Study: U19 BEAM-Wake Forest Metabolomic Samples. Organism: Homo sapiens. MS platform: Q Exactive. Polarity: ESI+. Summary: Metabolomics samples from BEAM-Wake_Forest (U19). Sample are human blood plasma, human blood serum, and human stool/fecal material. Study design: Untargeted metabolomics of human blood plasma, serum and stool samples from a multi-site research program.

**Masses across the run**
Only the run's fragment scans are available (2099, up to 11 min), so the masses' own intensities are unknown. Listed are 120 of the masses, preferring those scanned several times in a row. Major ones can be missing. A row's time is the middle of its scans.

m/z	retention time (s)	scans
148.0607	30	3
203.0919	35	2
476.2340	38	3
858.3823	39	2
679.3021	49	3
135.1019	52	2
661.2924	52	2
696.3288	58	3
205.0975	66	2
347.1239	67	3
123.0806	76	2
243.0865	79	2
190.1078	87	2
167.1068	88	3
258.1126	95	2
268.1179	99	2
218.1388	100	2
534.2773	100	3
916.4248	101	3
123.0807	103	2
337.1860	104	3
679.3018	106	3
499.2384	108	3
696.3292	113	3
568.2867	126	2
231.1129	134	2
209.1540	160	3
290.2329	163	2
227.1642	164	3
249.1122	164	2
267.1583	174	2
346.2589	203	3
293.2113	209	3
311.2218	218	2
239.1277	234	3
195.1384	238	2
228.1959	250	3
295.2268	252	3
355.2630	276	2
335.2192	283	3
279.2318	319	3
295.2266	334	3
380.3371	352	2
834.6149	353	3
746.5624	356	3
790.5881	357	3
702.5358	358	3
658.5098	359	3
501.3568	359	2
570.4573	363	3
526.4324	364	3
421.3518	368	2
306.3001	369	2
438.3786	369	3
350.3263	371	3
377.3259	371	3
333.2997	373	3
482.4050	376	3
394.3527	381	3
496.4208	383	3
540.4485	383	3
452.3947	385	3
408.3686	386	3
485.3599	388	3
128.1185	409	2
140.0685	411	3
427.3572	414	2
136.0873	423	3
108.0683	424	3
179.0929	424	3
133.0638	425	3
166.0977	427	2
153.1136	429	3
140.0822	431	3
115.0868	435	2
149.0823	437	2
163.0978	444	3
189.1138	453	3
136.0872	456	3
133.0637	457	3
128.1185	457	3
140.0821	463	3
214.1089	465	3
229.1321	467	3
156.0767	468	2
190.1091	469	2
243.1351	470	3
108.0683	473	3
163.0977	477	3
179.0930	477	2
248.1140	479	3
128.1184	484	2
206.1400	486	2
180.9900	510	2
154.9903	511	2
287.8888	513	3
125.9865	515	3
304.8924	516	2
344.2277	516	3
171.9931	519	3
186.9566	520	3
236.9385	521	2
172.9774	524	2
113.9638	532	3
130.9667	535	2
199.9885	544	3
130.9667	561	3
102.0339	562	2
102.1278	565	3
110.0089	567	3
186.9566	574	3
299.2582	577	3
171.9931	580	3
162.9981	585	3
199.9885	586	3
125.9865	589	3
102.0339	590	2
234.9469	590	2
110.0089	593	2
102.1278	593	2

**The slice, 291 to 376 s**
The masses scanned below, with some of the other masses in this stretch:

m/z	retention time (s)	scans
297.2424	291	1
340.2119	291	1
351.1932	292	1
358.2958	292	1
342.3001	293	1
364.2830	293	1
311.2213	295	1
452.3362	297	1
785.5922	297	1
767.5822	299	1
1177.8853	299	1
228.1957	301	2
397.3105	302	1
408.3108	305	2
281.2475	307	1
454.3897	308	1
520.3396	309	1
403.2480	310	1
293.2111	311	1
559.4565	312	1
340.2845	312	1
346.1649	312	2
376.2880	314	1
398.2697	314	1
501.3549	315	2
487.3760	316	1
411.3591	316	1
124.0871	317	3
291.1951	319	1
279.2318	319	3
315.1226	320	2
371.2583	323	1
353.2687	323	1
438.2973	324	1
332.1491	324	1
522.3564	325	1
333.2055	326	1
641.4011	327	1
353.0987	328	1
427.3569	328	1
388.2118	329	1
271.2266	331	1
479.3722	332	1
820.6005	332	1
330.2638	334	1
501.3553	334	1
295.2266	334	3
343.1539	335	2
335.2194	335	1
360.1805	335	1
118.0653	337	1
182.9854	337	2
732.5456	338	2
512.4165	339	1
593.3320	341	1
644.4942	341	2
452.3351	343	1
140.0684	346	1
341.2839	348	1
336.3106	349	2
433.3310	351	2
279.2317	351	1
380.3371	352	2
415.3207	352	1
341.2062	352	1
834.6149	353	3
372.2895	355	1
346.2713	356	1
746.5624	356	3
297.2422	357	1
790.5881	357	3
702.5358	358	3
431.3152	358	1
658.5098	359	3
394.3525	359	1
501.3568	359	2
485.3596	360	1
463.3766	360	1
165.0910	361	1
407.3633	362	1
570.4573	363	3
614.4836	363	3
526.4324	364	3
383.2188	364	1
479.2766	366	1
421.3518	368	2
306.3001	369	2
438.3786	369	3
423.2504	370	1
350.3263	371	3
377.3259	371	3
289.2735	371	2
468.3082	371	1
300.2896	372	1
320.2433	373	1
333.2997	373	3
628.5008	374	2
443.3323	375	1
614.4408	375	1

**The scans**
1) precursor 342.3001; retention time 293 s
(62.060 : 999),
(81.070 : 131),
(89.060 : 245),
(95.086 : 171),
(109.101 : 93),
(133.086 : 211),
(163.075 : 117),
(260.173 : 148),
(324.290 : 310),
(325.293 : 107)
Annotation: Tentatively the lipid NAE 18:1;O (C20H39NO3, [M+H]+). (p = 0.89).
Peak formulas, by exact mass: 62.060 C2H8NO+ | 81.070 C6H9+ | 95.086 C7H11+ | 109.101 C8H13+ | 324.290 C20H38NO2+

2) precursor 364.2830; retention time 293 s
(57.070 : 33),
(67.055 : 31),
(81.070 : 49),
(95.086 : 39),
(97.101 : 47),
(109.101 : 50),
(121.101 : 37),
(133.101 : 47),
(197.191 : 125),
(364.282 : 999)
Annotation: Elutes with scan 1, and together they fit one molecule, C20H39NO3, as [M+H]+ there and [M+Na]+ here. The ion is then C20H39NNaO3+.
Peak formulas, by exact mass: 57.070 C4H9+ | 67.055 C5H7+ | 81.070 C6H9+ | 95.086 C7H11+ | 97.101 C7H13+ | 109.101 C8H13+ | 121.101 C9H13+ | 133.101 C10H13+ | 197.191 C13H25O+ | 364.282 C20H39NNaO3+ precursor

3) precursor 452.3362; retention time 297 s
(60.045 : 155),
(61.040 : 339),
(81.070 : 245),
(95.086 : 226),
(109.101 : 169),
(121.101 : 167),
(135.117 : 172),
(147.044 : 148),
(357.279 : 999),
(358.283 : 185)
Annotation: [M+NH4]+ of C26H42O5; a weak lead is CC(=O)OC1CC2CC(O)CCC2(C)C2CCC3(C)C(C(C)CCC(=O)O)CCC3C12 or something close to it. (p = 0.51).
Peak formulas, by exact mass: 81.070 C6H9+ | 95.086 C7H11+ | 109.101 C8H13+ | 121.101 C9H13+ | 135.117 C10H15+ | 147.044 C9H7O2+ | 357.279 C24H37O2+
Structure candidates for C26H42O5 [M+NH4]+, most likely first: CC(=O)OC1CC2CC(O)CCC2(C)C2CCC3(C)C(C(C)CCC(=O)O)CCC3C12 0.16 | CC(=O)OC1CCC2(C)C(CCC3C2CC(O)C2(C)C(C(C)CCC(=O)O)CCC32)C1 0.08 | CC(=O)OC1CCC2(C)C(C1)CC(O)C1C2CCC2(C)C(C(C)CCC(=O)O)CCC12 0.06 | CC(=O)OC1CC2C(CCC3CC(O)CCC32C)C2CCC(C(C)CCC(=O)O)C12C 0.04 | something else 0.66

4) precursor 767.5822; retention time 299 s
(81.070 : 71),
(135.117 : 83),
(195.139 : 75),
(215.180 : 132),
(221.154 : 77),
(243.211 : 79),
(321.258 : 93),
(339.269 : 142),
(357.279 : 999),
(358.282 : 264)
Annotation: [M+H]+ of C48H78O7; a weak lead is CC(CCC(=O)OC1CCC2(C)C(CCC3C2CC(O)C2(C)C(C(C)CCC(=O)O)CCC32)C1)C1CCC2C3CCC4CC(O)CCC4(C)C3CC(O)C12C or something close to it. (p = 0.51).
Peak formulas, by exact mass: 81.070 C6H9+ | 135.117 C10H15+ | 195.139 C12H19O2+ | 215.180 C16H23+ | 221.154 C14H21O2+ | 243.211 C18H27+ | 321.258 C24H33+ | 339.269 C24H35O+ | 357.279 C24H37O2+

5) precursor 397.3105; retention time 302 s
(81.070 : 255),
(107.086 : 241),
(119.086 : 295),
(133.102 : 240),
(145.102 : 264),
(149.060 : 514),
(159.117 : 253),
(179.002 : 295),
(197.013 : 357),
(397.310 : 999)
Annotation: Fragments with one fitting formula: 159.117 C12H15+, 145.102 C11H13+, 133.102 C10H13+, 119.086 C9H11+, 107.086 C8H11+, 81.070 C6H9+.

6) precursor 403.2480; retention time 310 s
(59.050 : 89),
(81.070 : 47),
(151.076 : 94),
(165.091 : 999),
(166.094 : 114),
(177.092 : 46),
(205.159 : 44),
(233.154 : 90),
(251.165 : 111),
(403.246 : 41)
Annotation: Ion C24H35O5+, likely [M+H]+ of C24H34O5; structure open. (p = 0.86).
Peak formulas, by exact mass: 59.050 C3H7O+ | 81.070 C6H9+ | 151.076 C9H11O2+ | 165.091 C10H13O2+ | 177.092 C11H13O2+ | 205.159 C14H21O+ | 233.154 C15H21O2+ | 251.165 C15H23O3+ | 403.246 C24H35O5+ precursor

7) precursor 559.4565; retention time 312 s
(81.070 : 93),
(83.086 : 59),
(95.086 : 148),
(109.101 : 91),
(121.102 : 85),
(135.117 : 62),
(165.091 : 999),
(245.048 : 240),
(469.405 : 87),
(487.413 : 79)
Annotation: Best ion formula, uncertain: C32H63O7+. (p = 0.51).
Peak formulas, by exact mass: 81.070 C6H9+ | 83.086 C6H11+ | 95.086 C7H11+ | 109.101 C8H13+ | 121.102 C9H13+ | 135.117 C10H15+ | 165.091 C10H13O2+ | 469.405 C32H53O2+

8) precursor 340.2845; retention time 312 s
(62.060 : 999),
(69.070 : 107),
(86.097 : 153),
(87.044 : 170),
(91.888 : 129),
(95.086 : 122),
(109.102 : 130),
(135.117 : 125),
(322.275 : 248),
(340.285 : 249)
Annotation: Ion C20H38NO3+, likely [M+H]+ of C20H37NO3; structure open. (p = 0.87). Likely class: Organonitrogen compounds. A better scan would help confirm this.
Peak formulas, by exact mass: 62.060 C2H8NO+ | 69.070 C5H9+ | 86.097 C5H12N+ | 87.044 C4H7O2+ | 95.086 C7H11+ | 109.102 C8H13+ | 135.117 C10H15+ | 322.275 C20H36NO2+ | 340.285 C20H38NO3+ precursor

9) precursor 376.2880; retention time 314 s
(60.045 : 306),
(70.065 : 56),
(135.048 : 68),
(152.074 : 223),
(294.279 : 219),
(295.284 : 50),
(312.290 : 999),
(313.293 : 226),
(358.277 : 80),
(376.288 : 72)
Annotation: Ion C20H42NO3S+, likely [M+H]+ of C20H41NO3S; structure open. (p = 0.84).
Peak formulas, by exact mass: 60.045 C2H6NO+ | 70.065 C4H8N+ | 135.048 C5H11O2S+ | 152.074 C5H14NO2S+ | 294.279 C19H36NO+ | 312.290 C19H38NO2+ | 358.277 C20H40NO2S+ | 376.288 C20H42NO3S+ precursor

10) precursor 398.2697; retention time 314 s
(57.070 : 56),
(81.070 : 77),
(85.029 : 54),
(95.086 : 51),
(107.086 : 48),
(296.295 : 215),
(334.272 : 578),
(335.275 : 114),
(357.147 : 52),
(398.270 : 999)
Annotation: Appears at about the same time as scan 9, and the two masses fit one molecule, C20H41NO3S, as [M+H]+ there and [M+Na]+ here. So this ion is probably C20H41NNaO3S+.
Peak formulas, by exact mass: 57.070 C4H9+ | 81.070 C6H9+ | 85.029 C4H5O2+ | 95.086 C7H11+ | 107.086 C8H11+ | 296.295 C19H38NO+ | 334.272 C19H37NNaO2+ | 398.270 C20H41NNaO3S+ precursor

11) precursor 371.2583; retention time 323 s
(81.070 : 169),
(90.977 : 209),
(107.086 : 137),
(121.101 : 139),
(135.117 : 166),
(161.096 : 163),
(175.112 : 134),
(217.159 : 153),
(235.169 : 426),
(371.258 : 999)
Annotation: Tentatively 3-oxochola-4,6-dien-24-oate, CC(CCC(=O)O)C1CCC2C3C=CC4=CC(=O)CCC4(C)C3CCC12C (C24H34O3, [M+H]+). (p = 0.58). Likely class: Steroids and steroid derivatives.
Peak formulas, by exact mass: 81.070 C6H9+ | 107.086 C8H11+ | 121.101 C9H13+ | 135.117 C10H15+ | 161.096 C11H13O+ | 175.112 C12H15O+ | 217.159 C15H21O+ | 235.169 C15H23O2+ | 371.258 C24H35O3+ precursor
Structure candidates for C24H34O3 [M+H]+, most likely first: 3-oxochola-4,6-dien-24-oate, CC(CCC(=O)O)C1CCC2C3C=CC4=CC(=O)CCC4(C)C3CCC12C 0.58 | CC(CC(=O)O)C1CCC2C3C=CC4=CC(=O)CC(C)C4(C)C3CCC12C 0.09 | CC(CCC(=O)O)C1CCC2C3C=CC4=CCCC(=O)C4(C)C3CCC12C 0.07 | CC(=O)OCC(C)C1CCC2C3C=CC4=CC(=O)CCC4(C)C3CCC12C 0.05 | something else 0.21

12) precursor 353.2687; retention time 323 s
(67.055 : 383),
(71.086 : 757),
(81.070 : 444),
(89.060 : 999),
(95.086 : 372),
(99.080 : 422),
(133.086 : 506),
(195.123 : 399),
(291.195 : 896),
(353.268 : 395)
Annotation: Ion C21H37O4+, likely [M+H]+ of C21H36O4; structure open. (p = 0.72).
Peak formulas, by exact mass: 67.055 C5H7+ | 71.086 C5H11+ | 81.070 C6H9+ | 95.086 C7H11+ | 99.080 C6H11O+ | 291.195 C18H27O3+ | 353.268 C21H37O4+ precursor

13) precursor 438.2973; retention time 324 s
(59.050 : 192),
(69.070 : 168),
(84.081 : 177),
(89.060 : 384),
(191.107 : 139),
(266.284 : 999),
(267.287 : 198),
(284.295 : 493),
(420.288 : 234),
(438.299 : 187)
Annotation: Ion C21H45NO6P+, likely [M+H]+ of C21H44NO6P; structure open. (p = 0.89). Likely class: Glycerophospholipids.
Peak formulas, by exact mass: 59.050 C3H7O+ | 69.070 C5H9+ | 84.081 C5H10N+ | 191.107 C12H15O2+ | 266.284 C18H36N+ | 284.295 C18H38NO+ | 420.288 C21H43NO5P+ | 438.299 C21H45NO6P+ precursor
Structure candidates for C21H44NO6P [M+H]+, most likely first: CCCCCCCCCCCCCC=CCC(N)COP(=O)(O)OCC(O)CO (in silico) 0.09 | CCCCCCCCCCCCCCC=CNCCOP(=O)(O)OCC(O)CO (in silico) 0.03 | something else 0.88

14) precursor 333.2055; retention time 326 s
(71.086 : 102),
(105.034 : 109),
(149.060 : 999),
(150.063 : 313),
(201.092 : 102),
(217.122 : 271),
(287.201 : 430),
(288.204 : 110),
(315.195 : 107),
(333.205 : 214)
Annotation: Tentatively Monaphilone B, CC=CC1=CC2=C(CO1)C(=O)C(C)(O)C(CC(=O)CCCCC)C2 (C20H28O4, [M+H]+). (p = 0.63).
Peak formulas, by exact mass: 71.086 C5H11+ | 105.034 C7H5O+ | 149.060 C9H9O2+ | 201.092 C13H13O2+ | 217.122 C14H17O2+ | 287.201 C19H27O2+ | 315.195 C20H27O3+ | 333.205 C20H29O4+ precursor
Structure candidates for C20H28O4 [M+H]+, most likely first: Monaphilone B, CC=CC1=CC2=C(CO1)C(=O)C(C)(O)C(CC(=O)CCCCC)C2 0.63 | something else 0.37

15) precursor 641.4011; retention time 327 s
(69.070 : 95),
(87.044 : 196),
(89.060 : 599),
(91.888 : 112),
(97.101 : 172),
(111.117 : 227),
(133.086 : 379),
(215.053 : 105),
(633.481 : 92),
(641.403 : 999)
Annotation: Fragments with one fitting formula: 133.086 C6H13O3+, 111.117 C8H15+, 97.101 C7H13+, 89.060 C4H9O2+, 87.044 C4H7O2+, 69.070 C5H9+.

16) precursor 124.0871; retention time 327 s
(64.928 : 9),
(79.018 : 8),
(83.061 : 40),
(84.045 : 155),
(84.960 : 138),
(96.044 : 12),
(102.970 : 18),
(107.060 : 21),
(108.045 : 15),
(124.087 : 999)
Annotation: Best ion formula, uncertain: C6H10N3+. Possibly formed in the source.

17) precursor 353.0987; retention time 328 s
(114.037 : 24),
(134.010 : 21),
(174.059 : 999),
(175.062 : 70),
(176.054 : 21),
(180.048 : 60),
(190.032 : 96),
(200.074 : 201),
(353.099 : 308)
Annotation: [M+H]+ of C16H20N2O3S2; a weak lead is CCOC(=O)C1CSC(C2CSC(c3ccccc3O)=N2)N1C or something close to it. (p = 0.51). Likely class: Carboxylic acids and derivatives.
Peak formulas, by exact mass: 174.059 C7H12NO2S+ | 180.048 C9H10NOS+ | 190.032 C10H8NOS+ | 200.074 C9H14NO2S+ | 353.099 C16H21N2O3S2+ precursor
Structure candidates for C16H20N2O3S2 [M+H]+, most likely first: CCOC(=O)C1CSC(C2CSC(c3ccccc3O)=N2)N1C 0.27 | Watasemycin B, CC1SC(c2ccccc2O)=NC1C1SCC(C)(C(=O)O)N1C 0.09 | COC(=O)C1(C)CSC(C2CSC(c3ccccc3O)=N2)N1C (in silico) 0.07 | something else 0.57

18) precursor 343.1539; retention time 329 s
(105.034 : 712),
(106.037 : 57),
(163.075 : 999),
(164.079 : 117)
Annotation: Tentatively Di(propylene glycol) dibenzoate, CC(COCC(C)OC(=O)c1ccccc1)OC(=O)c1ccccc1 (C20H22O5, [M+H]+). (p = 0.61).
Peak formulas, by exact mass: 105.034 C7H5O+ | 163.075 C10H11O2+
Structure candidates for C20H22O5 [M+H]+, most likely first: Di(propylene glycol) dibenzoate, CC(COCC(C)OC(=O)c1ccccc1)OC(=O)c1ccccc1 0.61 | 2-(2-benzoyloxypropoxy)propyl benzoate, CC(COC(=O)c1ccccc1)OCC(C)OC(=O)c1ccccc1 0.11 | 3-(3-benzoyloxypropoxy)propyl benzoate, O=C(OCCCOCCCOC(=O)c1ccccc1)c1ccccc1 0.10 | 2-(1-benzoyloxypropan-2-yloxy)propyl benzoate, CC(COC(=O)c1ccccc1)OC(C)COC(=O)c1ccccc1 0.09 | something else 0.09

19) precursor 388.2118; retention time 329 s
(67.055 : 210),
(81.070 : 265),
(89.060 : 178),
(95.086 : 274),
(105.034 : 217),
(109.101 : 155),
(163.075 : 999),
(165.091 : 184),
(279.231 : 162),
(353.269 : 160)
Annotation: Best ion formula, uncertain: C22H30NO5+. (p = 0.67).
Peak formulas, by exact mass: 67.055 C5H7+ | 81.070 C6H9+ | 95.086 C7H11+ | 105.034 C7H5O+ | 109.101 C8H13+ | 163.075 C10H11O2+ | 165.091 C10H13O2+

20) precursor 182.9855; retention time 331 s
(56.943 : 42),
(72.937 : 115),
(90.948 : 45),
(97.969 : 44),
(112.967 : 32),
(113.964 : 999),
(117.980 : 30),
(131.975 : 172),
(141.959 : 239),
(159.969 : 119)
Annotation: Reads as inorganic or metal-containing ion. (p = 0.80)

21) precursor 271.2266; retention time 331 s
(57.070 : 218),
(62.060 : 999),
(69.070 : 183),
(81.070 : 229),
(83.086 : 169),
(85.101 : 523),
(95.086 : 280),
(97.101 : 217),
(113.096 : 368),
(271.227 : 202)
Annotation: Ion C16H31O3+, likely [M+H]+ of C16H30O3; structure open. (p = 0.93).
Peak formulas, by exact mass: 57.070 C4H9+ | 69.070 C5H9+ | 81.070 C6H9+ | 83.086 C6H11+ | 85.101 C6H13+ | 95.086 C7H11+ | 97.101 C7H13+ | 113.096 C7H13O+ | 271.227 C16H31O3+ precursor

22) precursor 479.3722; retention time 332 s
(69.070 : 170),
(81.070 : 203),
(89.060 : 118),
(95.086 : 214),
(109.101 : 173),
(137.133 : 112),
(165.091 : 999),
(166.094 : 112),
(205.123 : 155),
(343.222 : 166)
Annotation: [M+H]+ of C29H50O5; a weak lead is Cc1c(C)c2c(c(C)c1O)CCC(C)(CCCC(C)CCCC(C)(O)CCC(O)C(C)(C)O)O2 or something close to it. (p = 0.51). Likely class: Prenol lipids.
Peak formulas, by exact mass: 69.070 C5H9+ | 81.070 C6H9+ | 95.086 C7H11+ | 109.101 C8H13+ | 137.133 C10H17+ | 165.091 C10H13O2+ | 205.123 C13H17O2+
Structure candidates for C29H50O5 [M+H]+, most likely first: Cc1c(C)c2c(c(C)c1O)CCC(C)(CCCC(C)CCCC(C)(O)CCC(O)C(C)(C)O)O2 0.11 | CCC(O)C(O)CCC(C)(O)CCCC(C)CCCC1(C)CCc2c(C)c(O)c(C)c(C)c2O1 0.06 | Cc1c(C)c2c(c(C)c1O)CCC(C)(CCCC(CO)CCCC(CO)CCCC(C)CO)O2 0.04 | something else 0.79

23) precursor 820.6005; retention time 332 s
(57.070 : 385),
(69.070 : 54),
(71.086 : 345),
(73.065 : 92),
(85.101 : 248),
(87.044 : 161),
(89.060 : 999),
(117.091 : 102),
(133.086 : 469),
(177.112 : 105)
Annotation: Ion C40H86NO15+, likely [M+NH4]+ of C40H82O15; structure open. (p = 0.88).
Peak formulas, by exact mass: 57.070 C4H9+ | 69.070 C5H9+ | 71.086 C5H11+ | 73.065 C4H9O+ | 85.101 C6H13+ | 87.044 C4H7O2+ | 89.060 C4H9O2+ | 117.091 C6H13O2+ | 133.086 C6H13O3+ | 177.112 C8H17O4+
Structure candidates for C40H82O15 [M+NH4]+, most likely first: CCCCCCCCCCCCOCCOCCOCCOCCOCCOCCOCCOCCOCCOCCOCCOCCOCCOCCO 0.42 | something else 0.58

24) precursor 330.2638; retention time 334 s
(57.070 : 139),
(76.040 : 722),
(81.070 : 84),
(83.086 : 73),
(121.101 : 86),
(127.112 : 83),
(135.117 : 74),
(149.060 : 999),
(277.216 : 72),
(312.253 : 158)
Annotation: Ion C18H36NO4+, likely [M+H]+ of C18H35NO4; structure open. (p = 0.98). Likely class: Carboxylic acids and derivatives.
Peak formulas, by exact mass: 57.070 C4H9+ | 76.040 C2H6NO2+ | 81.070 C6H9+ | 83.086 C6H11+ | 121.101 C9H13+ | 127.112 C8H15O+ | 135.117 C10H15+ | 149.060 C9H9O2+ | 277.216 C18H29O2+ | 312.253 C18H34NO3+
Structure candidates for C18H35NO4 [M+H]+, most likely first: 3-hydroxyhexadecanoyl glycine, CCCCCCCCCCCCCC(O)CC(=O)NCC(=O)O 0.28 | something else 0.72

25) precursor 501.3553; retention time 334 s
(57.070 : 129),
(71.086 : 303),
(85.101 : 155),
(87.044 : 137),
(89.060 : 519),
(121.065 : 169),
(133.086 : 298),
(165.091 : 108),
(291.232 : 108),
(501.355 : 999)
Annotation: Elutes with scan 22, and together they fit one molecule, C29H50O5, as [M+H]+ there and [M+Na]+ here. That would make the ion C29H50NaO5+.
Peak formulas, by exact mass: 57.070 C4H9+ | 71.086 C5H11+ | 85.101 C6H13+ | 87.044 C4H7O2+ | 121.065 C8H9O+ | 165.091 C10H13O2+ | 291.232 C19H31O2+ | 501.355 C29H50NaO5+ precursor

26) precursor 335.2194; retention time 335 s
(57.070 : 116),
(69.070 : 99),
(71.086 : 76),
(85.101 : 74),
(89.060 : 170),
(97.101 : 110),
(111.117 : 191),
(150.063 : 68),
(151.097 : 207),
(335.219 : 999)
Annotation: Best ion formula, uncertain: C18H32NaO4+. Another ion of the same compound would help confirm this. (p = 0.68).
Peak formulas, by exact mass: 57.070 C4H9+ | 69.070 C5H9+ | 71.086 C5H11+ | 85.101 C6H13+ | 97.101 C7H13+ | 111.117 C8H15+ | 151.097 C6H15O4+ | 335.219 C18H32NaO4+ precursor

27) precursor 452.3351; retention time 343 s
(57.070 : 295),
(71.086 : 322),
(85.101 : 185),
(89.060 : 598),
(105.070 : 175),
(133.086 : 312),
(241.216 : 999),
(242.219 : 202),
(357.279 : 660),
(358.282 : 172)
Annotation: Fragments with one fitting formula: 133.086 C6H13O3+, 105.070 C8H9+, 89.060 C4H9O2+, 85.101 C6H13+, 71.086 C5H11+, 57.070 C4H9+.

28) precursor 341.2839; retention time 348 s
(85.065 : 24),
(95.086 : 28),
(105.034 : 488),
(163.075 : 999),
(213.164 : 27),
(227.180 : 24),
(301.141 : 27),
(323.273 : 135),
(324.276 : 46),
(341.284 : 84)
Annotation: Best ion formula, uncertain: C24H37O+.

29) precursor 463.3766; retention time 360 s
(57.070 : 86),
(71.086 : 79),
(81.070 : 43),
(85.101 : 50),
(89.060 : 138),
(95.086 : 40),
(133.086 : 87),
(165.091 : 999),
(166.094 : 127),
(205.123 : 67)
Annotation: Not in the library, but it fragments like alpha-Tocopherol (Cc1c(C)c2c(c(C)c1O)CCC(C)(CCCC(C)CCCC(C)CCCC(C)C)O2) offset by +31.9898 = +O2. Likely C29H50O4, observed as [M+H]+. The formula is firmer than the structure.
Peak formulas, by exact mass: 57.070 C4H9+ | 71.086 C5H11+ | 81.070 C6H9+ | 85.101 C6H13+ | 95.086 C7H11+ | 165.091 C10H13O2+ | 205.123 C13H17O2+

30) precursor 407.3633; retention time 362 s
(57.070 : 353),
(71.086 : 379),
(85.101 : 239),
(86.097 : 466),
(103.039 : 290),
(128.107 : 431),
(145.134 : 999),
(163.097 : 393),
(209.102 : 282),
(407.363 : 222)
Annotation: Best ion formula, uncertain: C25H47N2O2+. (p = 0.58).
Peak formulas, by exact mass: 57.070 C4H9+ | 71.086 C5H11+ | 85.101 C6H13+ | 86.097 C5H12N+ | 128.107 C7H14NO+ | 145.134 C7H17N2O+ | 407.363 C25H47N2O2+ precursor

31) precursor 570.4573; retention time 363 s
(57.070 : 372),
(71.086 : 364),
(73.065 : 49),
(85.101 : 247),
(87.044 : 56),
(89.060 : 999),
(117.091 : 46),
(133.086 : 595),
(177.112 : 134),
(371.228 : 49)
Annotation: [M+NH4]+ of C29H60O9; a weak lead is CCCCCCCCCCCCCOCCOCCOCCOCCOCCOCCOCCOCCO or something close to it. (p = 0.52).
Peak formulas, by exact mass: 57.070 C4H9+ | 71.086 C5H11+ | 73.065 C4H9O+ | 85.101 C6H13+ | 87.044 C4H7O2+ | 89.060 C4H9O2+ | 117.091 C6H13O2+ | 133.086 C6H13O3+ | 177.112 C8H17O4+ | 371.228 C16H35O9+
Structure candidates for C29H60O9 [M+NH4]+, most likely first: CCCCCCCCCCCCCOCCOCCOCCOCCOCCOCCOCCOCCO 0.41 | CC(C)CCCCCCCCCCOCCOCCOCCOCCOCCOCCOCCOCCO 0.10 | something else 0.49

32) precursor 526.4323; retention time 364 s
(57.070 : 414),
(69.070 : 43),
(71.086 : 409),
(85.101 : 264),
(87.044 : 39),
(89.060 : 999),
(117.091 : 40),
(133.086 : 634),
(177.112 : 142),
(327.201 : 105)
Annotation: [M+NH4]+ of C27H56O8; a weak lead is CCCCCCCCCCCCCOCCOCCOCCOCCOCCOCCOCCO or something close to it. (p = 0.69).
Peak formulas, by exact mass: 57.070 C4H9+ | 69.070 C5H9+ | 71.086 C5H11+ | 85.101 C6H13+ | 327.201 C14H31O8+

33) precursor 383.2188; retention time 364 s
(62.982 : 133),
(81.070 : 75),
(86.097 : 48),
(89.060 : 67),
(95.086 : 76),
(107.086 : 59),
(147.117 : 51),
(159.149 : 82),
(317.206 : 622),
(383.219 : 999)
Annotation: Fragments with one fitting formula: 159.149 C8H19N2O+, 147.117 C11H15+, 107.086 C8H11+, 95.086 C7H11+, 89.060 C4H9O2+, 86.097 C5H12N+, 81.070 C6H9+. Ranked ion formulas (unconfirmed): C20H35N2OS2+ 0.15.

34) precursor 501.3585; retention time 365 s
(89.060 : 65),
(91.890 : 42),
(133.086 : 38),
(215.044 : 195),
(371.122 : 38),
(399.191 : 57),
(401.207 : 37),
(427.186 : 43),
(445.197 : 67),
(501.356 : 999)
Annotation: Best ion formula, uncertain: C31H49O5+. A better scan would help confirm this.

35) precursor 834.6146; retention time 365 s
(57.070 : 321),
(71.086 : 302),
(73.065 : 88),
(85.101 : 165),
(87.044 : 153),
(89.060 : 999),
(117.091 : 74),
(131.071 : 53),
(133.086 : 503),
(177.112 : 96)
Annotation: Ion C41H88NO15+, likely [M+NH4]+ of C41H84O15; structure open. (p = 0.82).
Peak formulas, by exact mass: 57.070 C4H9+ | 71.086 C5H11+ | 73.065 C4H9O+ | 85.101 C6H13+ | 87.044 C4H7O2+ | 89.060 C4H9O2+ | 117.091 C6H13O2+ | 131.071 C6H11O3+ | 133.086 C6H13O3+ | 177.112 C8H17O4+
Structure candidates for C41H84O15 [M+NH4]+, most likely first: CCCCCCCCCCCCCOCCOCCOCCOCCOCCOCCOCCOCCOCCOCCOCCOCCOCCOCCO 0.28 | CC(C)CCCCCCCCCCOCCOCCOCCOCCOCCOCCOCCOCCOCCOCCOCCOCCOCCOCCO 0.06 | something else 0.66

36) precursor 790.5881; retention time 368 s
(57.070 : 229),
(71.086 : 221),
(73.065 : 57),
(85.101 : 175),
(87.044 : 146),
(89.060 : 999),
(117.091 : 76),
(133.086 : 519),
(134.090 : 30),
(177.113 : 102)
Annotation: Ion C39H84NO14+, likely [M+NH4]+ of C39H80O14; structure open. (p = 0.88). Likely class: Organooxygen compounds.
Peak formulas, by exact mass: 57.070 C4H9+ | 71.086 C5H11+ | 73.065 C4H9O+ | 85.101 C6H13+ | 87.044 C4H7O2+ | 89.060 C4H9O2+ | 117.091 C6H13O2+ | 133.086 C6H13O3+ | 177.113 C8H17O4+
Structure candidates for C39H80O14 [M+NH4]+, most likely first: CCCCCCCCCCCCCOCCOCCOCCOCCOCCOCCOCCOCCOCCOCCOCCOCCOCCO 0.26 | CC(C)CCCCCCCCCCOCCOCCOCCOCCOCCOCCOCCOCCOCCOCCOCCOCCOCCO 0.05 | something else 0.69

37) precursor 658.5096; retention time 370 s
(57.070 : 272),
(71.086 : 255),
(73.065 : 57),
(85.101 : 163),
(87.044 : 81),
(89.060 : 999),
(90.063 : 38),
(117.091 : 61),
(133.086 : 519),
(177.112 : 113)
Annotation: [M+NH4]+ of C33H68O11; a weak lead is C13-Alcohol-10-ethoxylate, CCCCCCCCCCCCCOCCOCCOCCOCCOCCOCCOCCOCCOCCOCCO or something close to it. (p = 0.53).
Peak formulas, by exact mass: 57.070 C4H9+ | 71.086 C5H11+ | 73.065 C4H9O+ | 85.101 C6H13+ | 87.044 C4H7O2+ | 89.060 C4H9O2+ | 117.091 C6H13O2+ | 133.086 C6H13O3+ | 177.112 C8H17O4+
Structure candidates for C33H68O11 [M+NH4]+, most likely first: C13-Alcohol-10-ethoxylate, CCCCCCCCCCCCCOCCOCCOCCOCCOCCOCCOCCOCCOCCOCCO 0.38 | CC(C)CCCCCCCCCCOCCOCCOCCOCCOCCOCCOCCOCCOCCOCCO 0.04 | something else 0.58

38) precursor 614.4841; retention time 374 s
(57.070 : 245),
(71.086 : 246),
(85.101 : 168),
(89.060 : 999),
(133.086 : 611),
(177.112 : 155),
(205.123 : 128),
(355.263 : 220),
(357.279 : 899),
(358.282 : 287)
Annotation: [M+NH4]+ of C31H64O10; a weak lead is CCCCCCCCCCCCCOCCOCCOCCOCCOCCOCCOCCOCCOCCO or something close to it. (p = 0.50).
Peak formulas, by exact mass: 57.070 C4H9+ | 71.086 C5H11+ | 85.101 C6H13+ | 89.060 C4H9O2+ | 133.086 C6H13O3+ | 177.112 C8H17O4+ | 205.123 C13H17O2+
Structure candidates for C31H64O10 [M+NH4]+, most likely first: CCCCCCCCCCCCCOCCOCCOCCOCCOCCOCCOCCOCCOCCO 0.38 | something else 0.62

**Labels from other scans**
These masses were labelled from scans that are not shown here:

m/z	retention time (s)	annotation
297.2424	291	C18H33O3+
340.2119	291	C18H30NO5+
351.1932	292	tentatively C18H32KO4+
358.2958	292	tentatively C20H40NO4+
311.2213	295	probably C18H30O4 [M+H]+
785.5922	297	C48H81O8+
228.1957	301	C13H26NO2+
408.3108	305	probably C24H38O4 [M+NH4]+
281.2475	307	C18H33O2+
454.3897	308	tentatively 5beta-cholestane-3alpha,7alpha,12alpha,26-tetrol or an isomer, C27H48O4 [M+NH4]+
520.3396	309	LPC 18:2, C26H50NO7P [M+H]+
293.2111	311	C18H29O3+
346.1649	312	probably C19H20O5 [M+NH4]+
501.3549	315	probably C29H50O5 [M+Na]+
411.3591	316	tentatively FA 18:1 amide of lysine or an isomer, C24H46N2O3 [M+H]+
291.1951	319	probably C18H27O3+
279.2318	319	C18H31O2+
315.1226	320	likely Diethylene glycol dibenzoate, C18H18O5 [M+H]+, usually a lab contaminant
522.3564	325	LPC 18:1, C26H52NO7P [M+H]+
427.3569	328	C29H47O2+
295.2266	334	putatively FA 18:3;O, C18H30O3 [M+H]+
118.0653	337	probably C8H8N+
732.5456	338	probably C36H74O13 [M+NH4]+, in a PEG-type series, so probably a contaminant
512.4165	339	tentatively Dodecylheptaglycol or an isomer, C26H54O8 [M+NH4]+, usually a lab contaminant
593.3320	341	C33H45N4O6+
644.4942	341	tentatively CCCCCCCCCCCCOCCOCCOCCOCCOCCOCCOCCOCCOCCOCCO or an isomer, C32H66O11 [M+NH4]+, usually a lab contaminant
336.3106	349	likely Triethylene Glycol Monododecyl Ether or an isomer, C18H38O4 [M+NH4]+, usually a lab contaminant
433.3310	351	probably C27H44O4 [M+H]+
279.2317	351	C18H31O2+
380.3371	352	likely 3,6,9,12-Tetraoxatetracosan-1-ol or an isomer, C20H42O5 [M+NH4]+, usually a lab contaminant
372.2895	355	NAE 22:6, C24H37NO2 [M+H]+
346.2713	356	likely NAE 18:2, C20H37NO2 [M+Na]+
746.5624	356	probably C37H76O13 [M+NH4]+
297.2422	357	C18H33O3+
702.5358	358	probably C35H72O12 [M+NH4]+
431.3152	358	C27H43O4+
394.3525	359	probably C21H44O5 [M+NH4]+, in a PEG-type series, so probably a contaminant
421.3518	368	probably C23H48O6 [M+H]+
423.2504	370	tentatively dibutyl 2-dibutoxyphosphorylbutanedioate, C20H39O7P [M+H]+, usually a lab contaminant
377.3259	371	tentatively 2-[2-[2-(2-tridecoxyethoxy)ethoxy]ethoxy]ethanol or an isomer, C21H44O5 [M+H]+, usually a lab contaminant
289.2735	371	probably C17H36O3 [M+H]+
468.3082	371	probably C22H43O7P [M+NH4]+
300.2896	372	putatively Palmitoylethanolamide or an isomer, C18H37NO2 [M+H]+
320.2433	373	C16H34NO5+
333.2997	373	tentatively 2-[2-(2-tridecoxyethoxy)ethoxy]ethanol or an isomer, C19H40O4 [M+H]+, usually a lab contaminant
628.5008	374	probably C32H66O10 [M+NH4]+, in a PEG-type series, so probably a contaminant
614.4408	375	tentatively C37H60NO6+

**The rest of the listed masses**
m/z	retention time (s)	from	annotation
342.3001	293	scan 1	tentatively NAE 18:1;O, C20H39NO3 [M+H]+
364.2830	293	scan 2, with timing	probably [M+Na]+ of the molecule that gives 342.3001 (tentatively NAE 18:1;O)
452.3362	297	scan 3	tentatively CC(=O)OC1CC2CC(O)CCC2(C)C2CCC3(C)C(C(C)CCC(=O)O)CCC3C12 or an isomer, C26H42O5 [M+NH4]+
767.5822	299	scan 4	tentatively CC(CCC(=O)OC1CCC2(C)C(CCC3C2CC(O)C2(C)C(C(C)CCC(=O)O)CCC32)C1)C1CCC2C3CCC4CC(O)CCC4(C)C3CC(O)C12C or an isomer, C48H78O7 [M+H]+
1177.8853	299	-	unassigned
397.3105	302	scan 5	unassigned
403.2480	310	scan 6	probably C24H34O5 [M+H]+
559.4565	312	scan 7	tentatively C32H63O7+
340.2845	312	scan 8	probably C20H37NO3 [M+H]+
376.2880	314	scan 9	probably C20H41NO3S [M+H]+
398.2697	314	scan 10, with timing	probably [M+Na]+ of the molecule that gives 376.2880 (C20H41NO3S)
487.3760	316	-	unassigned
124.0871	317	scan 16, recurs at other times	tentatively C6H10N3+ (perhaps background, or a peak's tail)
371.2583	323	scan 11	tentatively 3-oxochola-4,6-dien-24-oate, C24H34O3 [M+H]+
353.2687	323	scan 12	probably C21H36O4 [M+H]+
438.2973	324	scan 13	probably C21H44NO6P [M+H]+
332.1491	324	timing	probably [M+NH4]+ of the molecule that gives 315.1226 (likely Diethylene glycol dibenzoate), usually a lab contaminant
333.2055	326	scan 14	tentatively Monaphilone B, C20H28O4 [M+H]+
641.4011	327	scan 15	unassigned
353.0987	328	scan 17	tentatively CCOC(=O)C1CSC(C2CSC(c3ccccc3O)=N2)N1C or an isomer, C16H20N2O3S2 [M+H]+
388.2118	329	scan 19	tentatively C22H30NO5+
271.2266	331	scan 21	probably C16H30O3 [M+H]+
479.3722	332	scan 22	tentatively Cc1c(C)c2c(c(C)c1O)CCC(C)(CCCC(C)CCCC(C)(O)CCC(O)C(C)(C)O)O2 or an isomer, C29H50O5 [M+H]+
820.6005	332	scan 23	probably C40H82O15 [M+NH4]+, in a PEG-type series, so probably a contaminant
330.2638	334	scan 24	probably C18H35NO4 [M+H]+
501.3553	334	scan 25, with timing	probably [M+Na]+ of the molecule that gives 479.3722 (C29H50O5)
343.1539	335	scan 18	tentatively Di(propylene glycol) dibenzoate, C20H22O5 [M+H]+, usually a lab contaminant
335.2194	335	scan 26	tentatively C18H32NaO4+
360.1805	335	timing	probably [M+NH4]+ of the molecule that gives 343.1539 (tentatively Di(propylene glycol) dibenzoate), usually a lab contaminant
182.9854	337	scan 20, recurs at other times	probably an inorganic or metal-containing ion (perhaps background, or a peak's tail)
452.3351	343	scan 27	unassigned
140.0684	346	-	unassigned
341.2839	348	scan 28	tentatively C24H37O+
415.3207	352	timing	probably [M+H-H2O]+ of the molecule that gives 433.3310 (C27H44O4)
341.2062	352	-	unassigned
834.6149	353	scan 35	probably C41H84O15 [M+NH4]+
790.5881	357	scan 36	probably C39H80O14 [M+NH4]+
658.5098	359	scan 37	tentatively C13-Alcohol-10-ethoxylate or an isomer, C33H68O11 [M+NH4]+, usually a lab contaminant
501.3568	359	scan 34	tentatively C31H49O5+
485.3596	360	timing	probably [M+Na]+ of the molecule that gives 463.3766 (C29H50O4)
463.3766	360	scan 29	probably C29H50O4 [M+H]+
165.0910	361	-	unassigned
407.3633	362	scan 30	tentatively C25H47N2O2+
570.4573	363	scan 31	tentatively CCCCCCCCCCCCCOCCOCCOCCOCCOCCOCCOCCOCCO or an isomer, C29H60O9 [M+NH4]+, usually a lab contaminant
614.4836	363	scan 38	tentatively CCCCCCCCCCCCCOCCOCCOCCOCCOCCOCCOCCOCCOCCO or an isomer, C31H64O10 [M+NH4]+, usually a lab contaminant
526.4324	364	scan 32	tentatively CCCCCCCCCCCCCOCCOCCOCCOCCOCCOCCOCCO or an isomer, C27H56O8 [M+NH4]+, usually a lab contaminant
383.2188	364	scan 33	unassigned
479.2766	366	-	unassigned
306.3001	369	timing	probably [M+NH4]+ of the molecule that gives 289.2735 (C17H36O3)
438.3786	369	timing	probably [M+NH4]+ of the molecule that gives 421.3518 (C23H48O6)
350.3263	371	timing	probably [M+NH4]+ of the molecule that gives 333.2997 (tentatively 2-[2-(2-tridecoxyethoxy)ethoxy]ethanol or an isomer), usually a lab contaminant
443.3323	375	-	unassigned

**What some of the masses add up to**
- At 293 s, 2 masses probably come from one molecule, tentatively NAE 18:1;O (C20H39NO3): 342.3001 [M+H]+ and 364.2830 [M+Na]+.
- At 314 s, 2 masses probably come from one molecule, C20H41NO3S: 376.2880 [M+H]+ and 398.2697 [M+Na]+.
- At 320 s, 2 masses probably come from one molecule, likely Diethylene glycol dibenzoate (C18H18O5), usually a lab contaminant: 315.1226 [M+H]+ and 332.1491 [M+NH4]+.
- At 332 s, 2 masses probably come from one molecule, tentatively Cc1c(C)c2c(c(C)c1O)CCC(C)(CCCC(C)CCCC(C)(O)CCC(O)C(C)(C)O)O2 or an isomer (C29H50O5): 479.3722 [M+H]+ and 501.3553 [M+Na]+.
- At 335 s, 2 masses probably come from one molecule, tentatively Di(propylene glycol) dibenzoate (C20H22O5), usually a lab contaminant: 343.1539 [M+H]+ and 360.1805 [M+NH4]+.
- At 351 s, 2 masses probably come from one molecule, C27H44O4: 433.3310 [M+H]+ and 415.3207 [M+H-H2O]+.
- At 360 s, 2 masses probably come from one molecule, C29H50O4: 463.3766 [M+H]+ and 485.3596 [M+Na]+.
- At 368 s, 2 masses probably come from one molecule, C23H48O6: 421.3518 [M+H]+ and 438.3786 [M+NH4]+.
- At 371 s, 2 masses probably come from one molecule, C17H36O3: 289.2735 [M+H]+ and 306.3001 [M+NH4]+.
- At 373 s, 2 masses probably come from one molecule, tentatively 2-[2-(2-tridecoxyethoxy)ethoxy]ethanol or an isomer (C19H40O4), usually a lab contaminant: 333.2997 [M+H]+ and 350.3263 [M+NH4]+.